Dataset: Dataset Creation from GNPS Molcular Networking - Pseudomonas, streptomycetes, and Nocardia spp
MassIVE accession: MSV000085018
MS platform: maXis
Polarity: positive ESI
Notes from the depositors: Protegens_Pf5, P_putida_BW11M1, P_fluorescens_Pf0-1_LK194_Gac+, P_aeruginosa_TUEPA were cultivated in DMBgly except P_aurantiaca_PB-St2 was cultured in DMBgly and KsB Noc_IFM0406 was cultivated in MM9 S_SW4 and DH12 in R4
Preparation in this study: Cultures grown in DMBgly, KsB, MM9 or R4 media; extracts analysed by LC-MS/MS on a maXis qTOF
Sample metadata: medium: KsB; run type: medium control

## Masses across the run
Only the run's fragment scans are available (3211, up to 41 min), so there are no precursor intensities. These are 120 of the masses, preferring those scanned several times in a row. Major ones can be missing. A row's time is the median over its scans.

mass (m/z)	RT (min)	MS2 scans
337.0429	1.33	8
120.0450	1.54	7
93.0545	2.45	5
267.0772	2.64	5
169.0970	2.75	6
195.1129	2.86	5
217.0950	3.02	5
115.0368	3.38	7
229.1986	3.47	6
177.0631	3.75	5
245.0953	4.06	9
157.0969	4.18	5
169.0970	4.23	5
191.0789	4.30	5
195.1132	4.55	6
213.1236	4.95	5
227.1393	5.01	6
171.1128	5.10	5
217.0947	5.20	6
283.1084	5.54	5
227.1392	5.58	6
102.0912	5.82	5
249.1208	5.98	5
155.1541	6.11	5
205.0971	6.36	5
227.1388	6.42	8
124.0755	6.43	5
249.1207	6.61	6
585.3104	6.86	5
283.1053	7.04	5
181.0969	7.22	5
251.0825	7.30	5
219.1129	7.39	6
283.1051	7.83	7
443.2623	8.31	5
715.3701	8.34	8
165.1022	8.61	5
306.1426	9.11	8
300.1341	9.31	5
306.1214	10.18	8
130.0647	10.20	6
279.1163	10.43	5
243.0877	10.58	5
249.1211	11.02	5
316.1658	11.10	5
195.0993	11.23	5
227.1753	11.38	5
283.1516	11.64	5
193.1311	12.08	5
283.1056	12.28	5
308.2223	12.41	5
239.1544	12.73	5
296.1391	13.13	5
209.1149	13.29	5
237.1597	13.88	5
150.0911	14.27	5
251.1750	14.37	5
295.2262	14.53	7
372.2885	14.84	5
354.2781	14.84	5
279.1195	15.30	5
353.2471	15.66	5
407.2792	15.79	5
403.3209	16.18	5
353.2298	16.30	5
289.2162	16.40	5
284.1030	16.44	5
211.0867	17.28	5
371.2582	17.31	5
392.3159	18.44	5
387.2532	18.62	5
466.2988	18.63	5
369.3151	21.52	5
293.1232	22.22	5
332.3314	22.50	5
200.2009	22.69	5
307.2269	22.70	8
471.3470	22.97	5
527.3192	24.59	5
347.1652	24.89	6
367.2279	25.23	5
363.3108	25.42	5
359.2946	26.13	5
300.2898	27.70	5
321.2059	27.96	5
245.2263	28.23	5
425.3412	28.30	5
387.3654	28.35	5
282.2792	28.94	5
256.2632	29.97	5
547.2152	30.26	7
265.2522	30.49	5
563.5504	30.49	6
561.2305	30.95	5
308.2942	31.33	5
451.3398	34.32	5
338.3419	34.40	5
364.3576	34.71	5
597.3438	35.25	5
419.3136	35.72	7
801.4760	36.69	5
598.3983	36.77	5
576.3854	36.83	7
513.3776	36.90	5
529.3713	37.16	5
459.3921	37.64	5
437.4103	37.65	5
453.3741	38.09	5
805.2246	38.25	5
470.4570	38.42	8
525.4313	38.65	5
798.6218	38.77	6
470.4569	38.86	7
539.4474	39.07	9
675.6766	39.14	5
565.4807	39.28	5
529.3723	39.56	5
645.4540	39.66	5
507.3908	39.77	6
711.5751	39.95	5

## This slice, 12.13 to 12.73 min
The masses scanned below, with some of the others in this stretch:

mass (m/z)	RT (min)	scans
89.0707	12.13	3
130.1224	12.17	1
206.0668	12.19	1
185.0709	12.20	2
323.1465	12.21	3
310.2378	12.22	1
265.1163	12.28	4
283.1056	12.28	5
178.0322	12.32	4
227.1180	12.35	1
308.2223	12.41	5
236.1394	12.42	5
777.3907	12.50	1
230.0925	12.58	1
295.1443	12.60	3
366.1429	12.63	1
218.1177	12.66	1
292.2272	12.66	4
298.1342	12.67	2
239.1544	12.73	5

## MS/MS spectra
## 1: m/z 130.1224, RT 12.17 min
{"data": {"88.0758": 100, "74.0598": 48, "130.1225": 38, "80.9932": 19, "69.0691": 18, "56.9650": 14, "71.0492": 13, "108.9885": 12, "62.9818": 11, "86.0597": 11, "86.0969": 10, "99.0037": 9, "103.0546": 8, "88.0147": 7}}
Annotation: Ion formula probably C7H16NO+. The call may need more than this one scan.
Possible structures for C7H15NO [M+H]+ (probability): 0.45 Heptanamide, CCCCCCC(N)=O; 0.55 not listed
Peaks: m/z 69.0691 C5H9+; m/z 71.0492 C4H7O+; m/z 74.0598 C3H8NO+; m/z 86.0597 C4H8NO+; m/z 86.0969 C5H12N+; m/z 88.0758 C4H10NO+; m/z 130.1225 C7H16NO+ (precursor)

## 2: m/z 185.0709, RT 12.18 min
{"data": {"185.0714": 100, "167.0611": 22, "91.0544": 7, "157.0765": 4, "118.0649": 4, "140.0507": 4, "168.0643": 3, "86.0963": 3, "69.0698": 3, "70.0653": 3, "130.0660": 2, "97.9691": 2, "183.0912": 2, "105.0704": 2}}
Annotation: Ion C11H9N2O+, likely [M+H]+ of C11H8N2O; structure open.
Peaks: m/z 91.0544 C7H7+; m/z 118.0649 C8H8N+; m/z 130.0660 C9H8N+; m/z 140.0507 C10H6N+; m/z 157.0765 C10H9N2+; m/z 167.0611 C11H7N2+; m/z 185.0714 C11H9N2O+ (precursor)

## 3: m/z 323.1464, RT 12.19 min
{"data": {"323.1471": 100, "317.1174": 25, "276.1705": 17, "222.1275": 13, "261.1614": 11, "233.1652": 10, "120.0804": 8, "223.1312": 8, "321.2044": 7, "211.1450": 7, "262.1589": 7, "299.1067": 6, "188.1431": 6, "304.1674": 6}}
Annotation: Fragments with one fitting formula: 120.0804 C8H10N+. Formula: undetermined. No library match.

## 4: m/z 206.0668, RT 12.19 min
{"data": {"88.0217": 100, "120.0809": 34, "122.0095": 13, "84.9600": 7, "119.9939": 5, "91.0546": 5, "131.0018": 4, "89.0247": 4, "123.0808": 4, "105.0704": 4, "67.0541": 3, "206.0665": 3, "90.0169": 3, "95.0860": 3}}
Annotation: Ion C8H16NOS2+, likely [M+H]+ of C8H15NOS2; structure open.
Peaks: m/z 88.0217 C3H6NS+; m/z 91.0546 C7H7+; m/z 119.9939 C3H6NS2+; m/z 120.0809 C8H10N+; m/z 122.0095 C3H8NS2+; m/z 206.0665 C8H16NOS2+ (precursor)

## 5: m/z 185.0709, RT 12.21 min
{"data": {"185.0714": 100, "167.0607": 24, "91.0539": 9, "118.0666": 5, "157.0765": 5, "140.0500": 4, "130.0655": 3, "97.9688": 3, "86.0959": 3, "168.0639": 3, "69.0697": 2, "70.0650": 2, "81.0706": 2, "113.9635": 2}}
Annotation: Ion C11H9N2O+, likely [M+H]+ of C11H8N2O; structure open.
Peaks: m/z 91.0539 C7H7+; m/z 130.0655 C9H8N+; m/z 140.0500 C10H6N+; m/z 157.0765 C10H9N2+; m/z 167.0607 C11H7N2+; m/z 185.0714 C11H9N2O+ (precursor)

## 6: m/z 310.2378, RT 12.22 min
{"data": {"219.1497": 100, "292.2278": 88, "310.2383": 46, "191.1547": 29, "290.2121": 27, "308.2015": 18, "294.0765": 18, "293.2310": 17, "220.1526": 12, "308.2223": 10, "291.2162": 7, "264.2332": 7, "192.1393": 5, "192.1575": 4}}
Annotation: Ion formula probably C18H32NO3+. Much of the strong signal is not assigned to this ion.

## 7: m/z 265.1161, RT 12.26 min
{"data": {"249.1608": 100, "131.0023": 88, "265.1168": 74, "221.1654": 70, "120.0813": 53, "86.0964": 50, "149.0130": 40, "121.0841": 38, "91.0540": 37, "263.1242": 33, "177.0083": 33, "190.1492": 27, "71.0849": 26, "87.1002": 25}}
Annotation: Fragments with one fitting formula: 120.0813 C8H10N+, 91.0540 C7H7+, 86.0964 C5H12N+, 71.0849 C5H11+. Formula: undetermined. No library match.

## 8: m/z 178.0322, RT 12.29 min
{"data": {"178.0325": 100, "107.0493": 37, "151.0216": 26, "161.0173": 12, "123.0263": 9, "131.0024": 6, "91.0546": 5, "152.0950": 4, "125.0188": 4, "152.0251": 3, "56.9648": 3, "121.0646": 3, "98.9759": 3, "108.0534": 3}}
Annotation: Composition C9H8NOS+; not identified further.
Peaks: m/z 91.0546 C7H7+; m/z 107.0493 C7H7O+; m/z 123.0263 C7H7S+; m/z 151.0216 C8H7OS+; m/z 178.0325 C9H8NOS+ (precursor)

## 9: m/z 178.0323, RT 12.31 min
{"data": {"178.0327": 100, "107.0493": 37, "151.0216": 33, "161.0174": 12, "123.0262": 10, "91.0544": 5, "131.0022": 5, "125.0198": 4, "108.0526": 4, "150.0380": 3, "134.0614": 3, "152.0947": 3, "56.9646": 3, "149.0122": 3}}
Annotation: Composition C9H8NOS+; not identified further.
Peaks: m/z 91.0544 C7H7+; m/z 107.0493 C7H7O+; m/z 123.0262 C7H7S+; m/z 150.0380 C8H8NS+; m/z 151.0216 C8H7OS+; m/z 178.0327 C9H8NOS+ (precursor)

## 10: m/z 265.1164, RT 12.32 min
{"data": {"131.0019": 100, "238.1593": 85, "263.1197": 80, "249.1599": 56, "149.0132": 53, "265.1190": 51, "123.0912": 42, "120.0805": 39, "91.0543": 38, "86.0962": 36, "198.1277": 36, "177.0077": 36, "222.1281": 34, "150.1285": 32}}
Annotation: Fragments with one fitting formula: 120.0805 C8H10N+, 91.0543 C7H7+, 86.0962 C5H12N+. Formula: undetermined. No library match.

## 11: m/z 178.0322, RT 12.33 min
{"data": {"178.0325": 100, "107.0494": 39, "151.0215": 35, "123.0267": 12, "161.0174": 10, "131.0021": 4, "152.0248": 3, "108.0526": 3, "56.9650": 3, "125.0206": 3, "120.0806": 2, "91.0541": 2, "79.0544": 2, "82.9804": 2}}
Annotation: Composition C9H8NOS+; not identified further.
Peaks: m/z 79.0544 C6H7+; m/z 91.0541 C7H7+; m/z 107.0494 C7H7O+; m/z 123.0267 C7H7S+; m/z 151.0215 C8H7OS+; m/z 178.0325 C9H8NOS+ (precursor)

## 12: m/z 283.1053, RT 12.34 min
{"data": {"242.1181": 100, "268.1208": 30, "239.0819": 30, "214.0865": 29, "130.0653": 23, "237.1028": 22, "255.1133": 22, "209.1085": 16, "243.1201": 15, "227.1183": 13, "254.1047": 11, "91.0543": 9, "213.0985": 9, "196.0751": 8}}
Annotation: Reads as calcium adduct ion (CaC10H22NO4Na+).

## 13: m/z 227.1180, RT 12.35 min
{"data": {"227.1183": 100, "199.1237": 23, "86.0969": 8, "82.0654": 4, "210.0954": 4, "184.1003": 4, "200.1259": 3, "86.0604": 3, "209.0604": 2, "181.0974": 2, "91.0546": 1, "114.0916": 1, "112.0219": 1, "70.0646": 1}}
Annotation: Composition C14H15N2O+; not identified further.
Peaks: m/z 70.0646 C4H8N+; m/z 82.0654 C5H8N+; m/z 86.0604 C4H8NO+; m/z 91.0546 C7H7+; m/z 184.1003 C12H12N2+•; m/z 199.1237 C13H15N2+; m/z 227.1183 C14H15N2O+ (precursor)

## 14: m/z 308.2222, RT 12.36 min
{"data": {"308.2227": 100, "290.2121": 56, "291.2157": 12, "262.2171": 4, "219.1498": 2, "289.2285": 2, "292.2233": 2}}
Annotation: Ion C18H30NO3+, likely [M+H]+ of C18H29NO3; structure open.
Possible structures for C18H29NO3 [M+H]+ (probability): 0.06 1-hydroxy-12-(5-hydroxy-6-methylpyridin-2-yl)dodecan-6-one, Cc1nc(CCCCCCC(=O)CCCCCO)ccc1O; 0.04 12-(4-hydroxyanilino)dodecanoic acid, O=C(O)CCCCCCCCCCCNc1ccc(O)cc1; 0.03 O=C(O)CC1(CN2CC3(CCCCC3)CC2=O)CCCCC1; 0.87 not listed
Peaks: m/z 262.2171 C17H28NO+; m/z 290.2121 C18H28NO2+; m/z 308.2227 C18H30NO3+ (precursor)

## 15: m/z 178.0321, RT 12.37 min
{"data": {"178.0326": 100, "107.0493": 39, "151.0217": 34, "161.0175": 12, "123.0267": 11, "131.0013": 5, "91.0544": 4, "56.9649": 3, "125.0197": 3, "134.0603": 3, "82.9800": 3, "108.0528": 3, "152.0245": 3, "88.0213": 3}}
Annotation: Composition C9H8NOS+; not identified further.
Peaks: m/z 91.0544 C7H7+; m/z 107.0493 C7H7O+; m/z 123.0267 C7H7S+; m/z 134.0603 C8H8NO+; m/z 151.0217 C8H7OS+; m/z 178.0326 C9H8NOS+ (precursor)

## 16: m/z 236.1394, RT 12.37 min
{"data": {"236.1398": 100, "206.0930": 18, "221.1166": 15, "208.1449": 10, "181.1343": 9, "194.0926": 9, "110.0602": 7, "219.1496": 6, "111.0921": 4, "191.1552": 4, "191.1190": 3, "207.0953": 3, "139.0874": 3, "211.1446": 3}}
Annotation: Ion C12H18N3O2+, likely [M+H]+ of C12H17N3O2; structure open.
Peaks: m/z 110.0602 C6H8NO+; m/z 111.0921 C6H11N2+; m/z 139.0874 C7H11N2O+; m/z 181.1343 C10H17N2O+; m/z 191.1190 C11H15N2O+; m/z 194.0926 C9H12N3O2+; m/z 206.0930 C10H12N3O2+; m/z 208.1449 C11H18N3O+; m/z 221.1166 C11H15N3O2+•; m/z 236.1398 C12H18N3O2+ (precursor)

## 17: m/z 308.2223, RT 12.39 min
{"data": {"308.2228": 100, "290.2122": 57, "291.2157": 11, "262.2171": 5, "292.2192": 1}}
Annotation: Ion C18H30NO3+, likely [M+H]+ of C18H29NO3; structure open.
Possible structures for C18H29NO3 [M+H]+ (probability): 0.06 1-hydroxy-12-(5-hydroxy-6-methylpyridin-2-yl)dodecan-6-one, Cc1nc(CCCCCCC(=O)CCCCCO)ccc1O; 0.04 12-(4-hydroxyanilino)dodecanoic acid, O=C(O)CCCCCCCCCCCNc1ccc(O)cc1; 0.03 O=C(O)CC1(CN2CC3(CCCCC3)CC2=O)CCCCC1; 0.87 not listed
Peaks: m/z 262.2171 C17H28NO+; m/z 290.2122 C18H28NO2+; m/z 308.2228 C18H30NO3+ (precursor)

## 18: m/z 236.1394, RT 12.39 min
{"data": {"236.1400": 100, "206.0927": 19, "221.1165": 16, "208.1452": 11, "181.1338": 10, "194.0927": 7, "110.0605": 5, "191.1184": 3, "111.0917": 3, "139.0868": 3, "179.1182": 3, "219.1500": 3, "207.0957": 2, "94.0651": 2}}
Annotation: Ion C12H18N3O2+, likely [M+H]+ of C12H17N3O2; structure open.
Peaks: m/z 94.0651 C6H8N+; m/z 110.0605 C6H8NO+; m/z 111.0917 C6H11N2+; m/z 139.0868 C7H11N2O+; m/z 179.1182 C10H15N2O+; m/z 181.1338 C10H17N2O+; m/z 191.1184 C11H15N2O+; m/z 194.0927 C9H12N3O2+; m/z 206.0927 C10H12N3O2+; m/z 208.1452 C11H18N3O+; m/z 221.1165 C11H15N3O2+•; m/z 236.1400 C12H18N3O2+ (precursor)

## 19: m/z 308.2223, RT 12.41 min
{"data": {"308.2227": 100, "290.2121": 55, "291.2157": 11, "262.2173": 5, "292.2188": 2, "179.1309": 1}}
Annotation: Ion C18H30NO3+, likely [M+H]+ of C18H29NO3; structure open.
Possible structures for C18H29NO3 [M+H]+ (probability): 0.06 1-hydroxy-12-(5-hydroxy-6-methylpyridin-2-yl)dodecan-6-one, Cc1nc(CCCCCCC(=O)CCCCCO)ccc1O; 0.04 12-(4-hydroxyanilino)dodecanoic acid, O=C(O)CCCCCCCCCCCNc1ccc(O)cc1; 0.03 O=C(O)CC1(CN2CC3(CCCCC3)CC2=O)CCCCC1; 0.87 not listed
Peaks: m/z 262.2173 C17H28NO+; m/z 290.2121 C18H28NO2+; m/z 308.2227 C18H30NO3+ (precursor)

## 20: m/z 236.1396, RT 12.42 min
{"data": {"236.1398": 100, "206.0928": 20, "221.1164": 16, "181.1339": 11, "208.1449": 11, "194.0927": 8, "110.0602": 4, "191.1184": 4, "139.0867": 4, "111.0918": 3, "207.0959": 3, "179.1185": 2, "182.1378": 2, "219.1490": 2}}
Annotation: Ion C12H18N3O2+, likely [M+H]+ of C12H17N3O2; structure open.
Peaks: m/z 110.0602 C6H8NO+; m/z 111.0918 C6H11N2+; m/z 139.0867 C7H11N2O+; m/z 179.1185 C10H15N2O+; m/z 181.1339 C10H17N2O+; m/z 191.1184 C11H15N2O+; m/z 194.0927 C9H12N3O2+; m/z 206.0928 C10H12N3O2+; m/z 208.1449 C11H18N3O+; m/z 221.1164 C11H15N3O2+•; m/z 236.1398 C12H18N3O2+ (precursor)

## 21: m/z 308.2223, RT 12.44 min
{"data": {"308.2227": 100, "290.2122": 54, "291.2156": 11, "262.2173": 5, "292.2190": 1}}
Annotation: Ion C18H30NO3+, likely [M+H]+ of C18H29NO3; structure open.
Possible structures for C18H29NO3 [M+H]+ (probability): 0.06 1-hydroxy-12-(5-hydroxy-6-methylpyridin-2-yl)dodecan-6-one, Cc1nc(CCCCCCC(=O)CCCCCO)ccc1O; 0.04 12-(4-hydroxyanilino)dodecanoic acid, O=C(O)CCCCCCCCCCCNc1ccc(O)cc1; 0.03 O=C(O)CC1(CN2CC3(CCCCC3)CC2=O)CCCCC1; 0.87 not listed
Peaks: m/z 262.2173 C17H28NO+; m/z 290.2122 C18H28NO2+; m/z 308.2227 C18H30NO3+ (precursor)

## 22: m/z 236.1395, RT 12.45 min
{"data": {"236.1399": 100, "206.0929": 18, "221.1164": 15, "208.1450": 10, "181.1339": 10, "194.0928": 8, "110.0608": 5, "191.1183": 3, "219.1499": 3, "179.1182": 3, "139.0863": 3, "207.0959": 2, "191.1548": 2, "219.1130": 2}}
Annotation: Ion formula probably C12H18N3O2+.
Peaks: m/z 110.0608 C6H8NO+; m/z 139.0863 C7H11N2O+; m/z 179.1182 C10H15N2O+; m/z 181.1339 C10H17N2O+; m/z 191.1183 C11H15N2O+; m/z 194.0928 C9H12N3O2+; m/z 206.0929 C10H12N3O2+; m/z 208.1450 C11H18N3O+; m/z 219.1130 C12H15N2O2+; m/z 221.1164 C11H15N3O2+•; m/z 236.1399 C12H18N3O2+ (precursor)

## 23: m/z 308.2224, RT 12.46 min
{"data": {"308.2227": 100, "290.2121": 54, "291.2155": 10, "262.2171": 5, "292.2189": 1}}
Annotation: Ion C18H30NO3+, likely [M+H]+ of C18H29NO3; structure open.
Possible structures for C18H29NO3 [M+H]+ (probability): 0.06 1-hydroxy-12-(5-hydroxy-6-methylpyridin-2-yl)dodecan-6-one, Cc1nc(CCCCCCC(=O)CCCCCO)ccc1O; 0.04 12-(4-hydroxyanilino)dodecanoic acid, O=C(O)CCCCCCCCCCCNc1ccc(O)cc1; 0.03 O=C(O)CC1(CN2CC3(CCCCC3)CC2=O)CCCCC1; 0.87 not listed
Peaks: m/z 262.2171 C17H28NO+; m/z 290.2121 C18H28NO2+; m/z 308.2227 C18H30NO3+ (precursor)

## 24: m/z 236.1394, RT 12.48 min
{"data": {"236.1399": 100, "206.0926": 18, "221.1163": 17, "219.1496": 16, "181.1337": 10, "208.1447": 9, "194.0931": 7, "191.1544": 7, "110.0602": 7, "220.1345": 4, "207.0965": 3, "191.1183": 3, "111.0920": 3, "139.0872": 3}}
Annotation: Ion C12H18N3O2+, likely [M+H]+ of C12H17N3O2; structure open.
Peaks: m/z 110.0602 C6H8NO+; m/z 111.0920 C6H11N2+; m/z 139.0872 C7H11N2O+; m/z 181.1337 C10H17N2O+; m/z 191.1183 C11H15N2O+; m/z 194.0931 C9H12N3O2+; m/z 206.0926 C10H12N3O2+; m/z 208.1447 C11H18N3O+; m/z 221.1163 C11H15N3O2+•; m/z 236.1399 C12H18N3O2+ (precursor)

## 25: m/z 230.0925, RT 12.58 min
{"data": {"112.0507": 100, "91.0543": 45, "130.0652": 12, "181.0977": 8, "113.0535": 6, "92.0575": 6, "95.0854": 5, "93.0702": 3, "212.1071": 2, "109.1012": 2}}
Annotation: Ion C12H12N3O2+, likely [M+H]+ of C12H11N3O2; structure open.
Possible structures for C12H11N3O2 [M+H]+ (probability): 0.12 N-(2-oxo-1H-pyrimidin-6-yl)-2-phenylacetamide, O=C(Cc1ccccc1)Nc1ccnc(=O)[nH]1; 0.88 not listed
Peaks: m/z 91.0543 C7H7+; m/z 112.0507 C4H6N3O+; m/z 130.0652 C9H8N+

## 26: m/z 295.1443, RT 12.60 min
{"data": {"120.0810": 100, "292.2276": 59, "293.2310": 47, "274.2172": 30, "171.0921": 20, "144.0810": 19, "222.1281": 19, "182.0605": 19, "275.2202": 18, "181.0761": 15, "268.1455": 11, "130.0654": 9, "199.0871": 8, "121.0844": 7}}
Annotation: Ion formula probably C18H19N2O2+.
Peaks: m/z 120.0810 C8H10N+; m/z 130.0654 C9H8N+; m/z 144.0810 C10H10N+; m/z 171.0921 C11H11N2+; m/z 181.0761 C12H9N2+; m/z 182.0605 C12H8NO+; m/z 199.0871 C12H11N2O+; m/z 222.1281 C16H16N+

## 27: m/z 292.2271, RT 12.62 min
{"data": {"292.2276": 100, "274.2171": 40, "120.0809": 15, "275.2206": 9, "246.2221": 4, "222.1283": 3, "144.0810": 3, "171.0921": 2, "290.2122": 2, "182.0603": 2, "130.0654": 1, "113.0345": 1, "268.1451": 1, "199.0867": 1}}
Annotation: Ion C18H30NO2+, likely [M+H]+ of C18H29NO2; structure open.
Peaks: m/z 120.0809 C8H10N+; m/z 144.0810 C10H10N+; m/z 246.2221 C17H28N+; m/z 274.2171 C18H28NO+; m/z 292.2276 C18H30NO2+ (precursor)

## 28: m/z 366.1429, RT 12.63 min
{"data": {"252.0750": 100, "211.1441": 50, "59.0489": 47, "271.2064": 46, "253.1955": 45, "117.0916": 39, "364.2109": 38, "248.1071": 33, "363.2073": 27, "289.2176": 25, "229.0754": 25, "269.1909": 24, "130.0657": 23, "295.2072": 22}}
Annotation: Fragments with one fitting formula: 130.0657 C9H8N+, 117.0916 C6H13O2+, 59.0489 C3H7O+. Formula: undetermined. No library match.

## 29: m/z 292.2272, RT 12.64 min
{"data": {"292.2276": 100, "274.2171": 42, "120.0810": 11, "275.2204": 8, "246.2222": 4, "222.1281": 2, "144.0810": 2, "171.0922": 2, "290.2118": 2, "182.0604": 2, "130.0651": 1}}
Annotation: Ion C18H30NO2+, likely [M+H]+ of C18H29NO2; structure open.
Peaks: m/z 120.0810 C8H10N+; m/z 144.0810 C10H10N+; m/z 246.2222 C17H28N+; m/z 274.2171 C18H28NO+; m/z 292.2276 C18H30NO2+ (precursor)

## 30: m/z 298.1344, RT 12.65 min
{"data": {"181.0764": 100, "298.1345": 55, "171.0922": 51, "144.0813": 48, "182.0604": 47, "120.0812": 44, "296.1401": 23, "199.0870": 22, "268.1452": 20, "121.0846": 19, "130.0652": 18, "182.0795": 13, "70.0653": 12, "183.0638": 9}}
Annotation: Ion formula probably C20H16N3+. A better scan would help confirm this.
Possible structures for C20H15N3 [M+H]+ (probability): 0.25 1-(1H-indol-3-ylmethyl)-9H-pyrido[3,4-b]indole, c1ccc2c(Cc3nccc4c3[nH]c3ccccc34)c[nH]c2c1; 0.03 3-[5-(1H-indol-3-yl)-1H-pyrrol-2-yl]-1H-indole, c1ccc2c(-c3ccc(-c4c[nH]c5ccccc45)[nH]3)c[nH]c2c1; 0.72 not listed
Peaks: m/z 70.0653 C4H8N+; m/z 120.0812 C8H10N+; m/z 130.0652 C9H8N+; m/z 144.0813 C10H10N+; m/z 171.0922 C11H11N2+; m/z 181.0764 C12H9N2+; m/z 298.1345 C20H16N3+ (precursor)

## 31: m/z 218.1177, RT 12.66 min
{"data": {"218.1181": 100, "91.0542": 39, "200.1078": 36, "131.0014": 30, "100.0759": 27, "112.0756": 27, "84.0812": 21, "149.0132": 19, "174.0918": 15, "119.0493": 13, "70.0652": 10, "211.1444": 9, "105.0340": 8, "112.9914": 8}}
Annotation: Tentatively 1-phenacylpiperidin-2-one, O=C(CN1CCCCC1=O)c1ccccc1 (C13H15NO2, [M+H]+).
Possible structures for C13H15NO2 [M+H]+ (probability): 0.67 1-phenacylpiperidin-2-one, O=C(CN1CCCCC1=O)c1ccccc1; 0.33 not listed
Peaks: m/z 70.0652 C4H8N+; m/z 84.0812 C5H10N+; m/z 91.0542 C7H7+; m/z 100.0759 C5H10NO+; m/z 105.0340 C7H5O+; m/z 112.0756 C6H10NO+; m/z 119.0493 C8H7O+; m/z 174.0918 C11H12NO+; m/z 200.1078 C13H14NO+; m/z 218.1181 C13H16NO2+ (precursor)

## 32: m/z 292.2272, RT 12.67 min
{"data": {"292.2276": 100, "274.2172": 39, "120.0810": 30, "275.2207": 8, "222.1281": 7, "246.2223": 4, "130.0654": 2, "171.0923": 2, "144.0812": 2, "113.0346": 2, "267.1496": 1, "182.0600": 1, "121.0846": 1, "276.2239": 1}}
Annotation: Ion C18H30NO2+, likely [M+H]+ of C18H29NO2; structure open.
Peaks: m/z 120.0810 C8H10N+; m/z 130.0654 C9H8N+; m/z 144.0812 C10H10N+; m/z 246.2223 C17H28N+; m/z 274.2172 C18H28NO+; m/z 292.2276 C18H30NO2+ (precursor)

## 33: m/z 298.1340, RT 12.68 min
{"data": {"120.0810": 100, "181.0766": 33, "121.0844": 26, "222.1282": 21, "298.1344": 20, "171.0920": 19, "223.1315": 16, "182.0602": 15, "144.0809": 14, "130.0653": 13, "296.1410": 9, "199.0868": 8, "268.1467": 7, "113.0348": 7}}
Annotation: Ion C20H16N3+, likely [M+H]+ of C20H15N3; structure open. A better scan would help confirm this.
Possible structures for C20H15N3 [M+H]+ (probability): 0.32 1-(1H-indol-3-ylmethyl)-9H-pyrido[3,4-b]indole, c1ccc2c(Cc3nccc4c3[nH]c3ccccc34)c[nH]c2c1; 0.04 3-[5-(1H-indol-3-yl)-1H-pyrrol-2-yl]-1H-indole, c1ccc2c(-c3ccc(-c4c[nH]c5ccccc45)[nH]3)c[nH]c2c1; 0.03 4-(indol-1-ylmethyl)-3H-pyrrolo[2,3-c]quinoline, c1ccc2c(c1)ccn2Cc1nc2ccccc2c2cc[nH]c12; 0.03 2-[4-(1H-indol-2-yl)-1H-pyrrol-3-yl]-1H-indole, c1ccc2[nH]c(-c3c[nH]cc3-c3cc4ccccc4[nH]3)cc2c1; 0.58 not listed
Peaks: m/z 120.0810 C8H10N+; m/z 130.0653 C9H8N+; m/z 144.0809 C10H10N+; m/z 171.0920 C11H11N2+; m/z 181.0766 C12H9N2+; m/z 298.1344 C20H16N3+ (precursor)

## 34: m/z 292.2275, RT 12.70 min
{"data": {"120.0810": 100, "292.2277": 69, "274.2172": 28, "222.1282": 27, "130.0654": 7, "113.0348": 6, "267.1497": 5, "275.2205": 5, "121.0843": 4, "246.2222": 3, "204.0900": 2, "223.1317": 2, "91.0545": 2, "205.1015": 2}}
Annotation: Ion C18H30NO2+, likely [M+H]+ of C18H29NO2; structure open.
Peaks: m/z 120.0810 C8H10N+; m/z 130.0654 C9H8N+; m/z 274.2172 C18H28NO+; m/z 292.2277 C18H30NO2+ (precursor)

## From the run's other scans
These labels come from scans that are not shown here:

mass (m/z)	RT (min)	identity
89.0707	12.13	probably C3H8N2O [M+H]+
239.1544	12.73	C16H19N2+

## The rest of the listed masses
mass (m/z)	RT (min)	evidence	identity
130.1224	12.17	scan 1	tentatively C7H16NO+
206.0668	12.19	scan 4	probably C8H15NOS2 [M+H]+
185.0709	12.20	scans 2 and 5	probably C11H8N2O [M+H]+
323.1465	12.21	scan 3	unknown
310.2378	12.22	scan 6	tentatively C18H32NO3+ (the spectrum may be mixed)
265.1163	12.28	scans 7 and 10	unknown
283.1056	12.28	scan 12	probably a calcium adduct ion
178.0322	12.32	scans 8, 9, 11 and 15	C9H8NOS+
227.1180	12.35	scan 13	C14H15N2O+
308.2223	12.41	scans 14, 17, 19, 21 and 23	probably C18H29NO3 [M+H]+
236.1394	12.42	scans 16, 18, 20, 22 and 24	probably C12H17N3O2 [M+H]+
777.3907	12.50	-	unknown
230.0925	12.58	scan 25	probably C12H11N3O2 [M+H]+
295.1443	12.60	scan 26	tentatively C18H19N2O2+
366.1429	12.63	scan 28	unknown
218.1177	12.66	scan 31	tentatively 1-phenacylpiperidin-2-one, C13H15NO2 [M+H]+
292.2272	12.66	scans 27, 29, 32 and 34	probably C18H29NO2 [M+H]+
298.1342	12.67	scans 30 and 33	probably C20H15N3 [M+H]+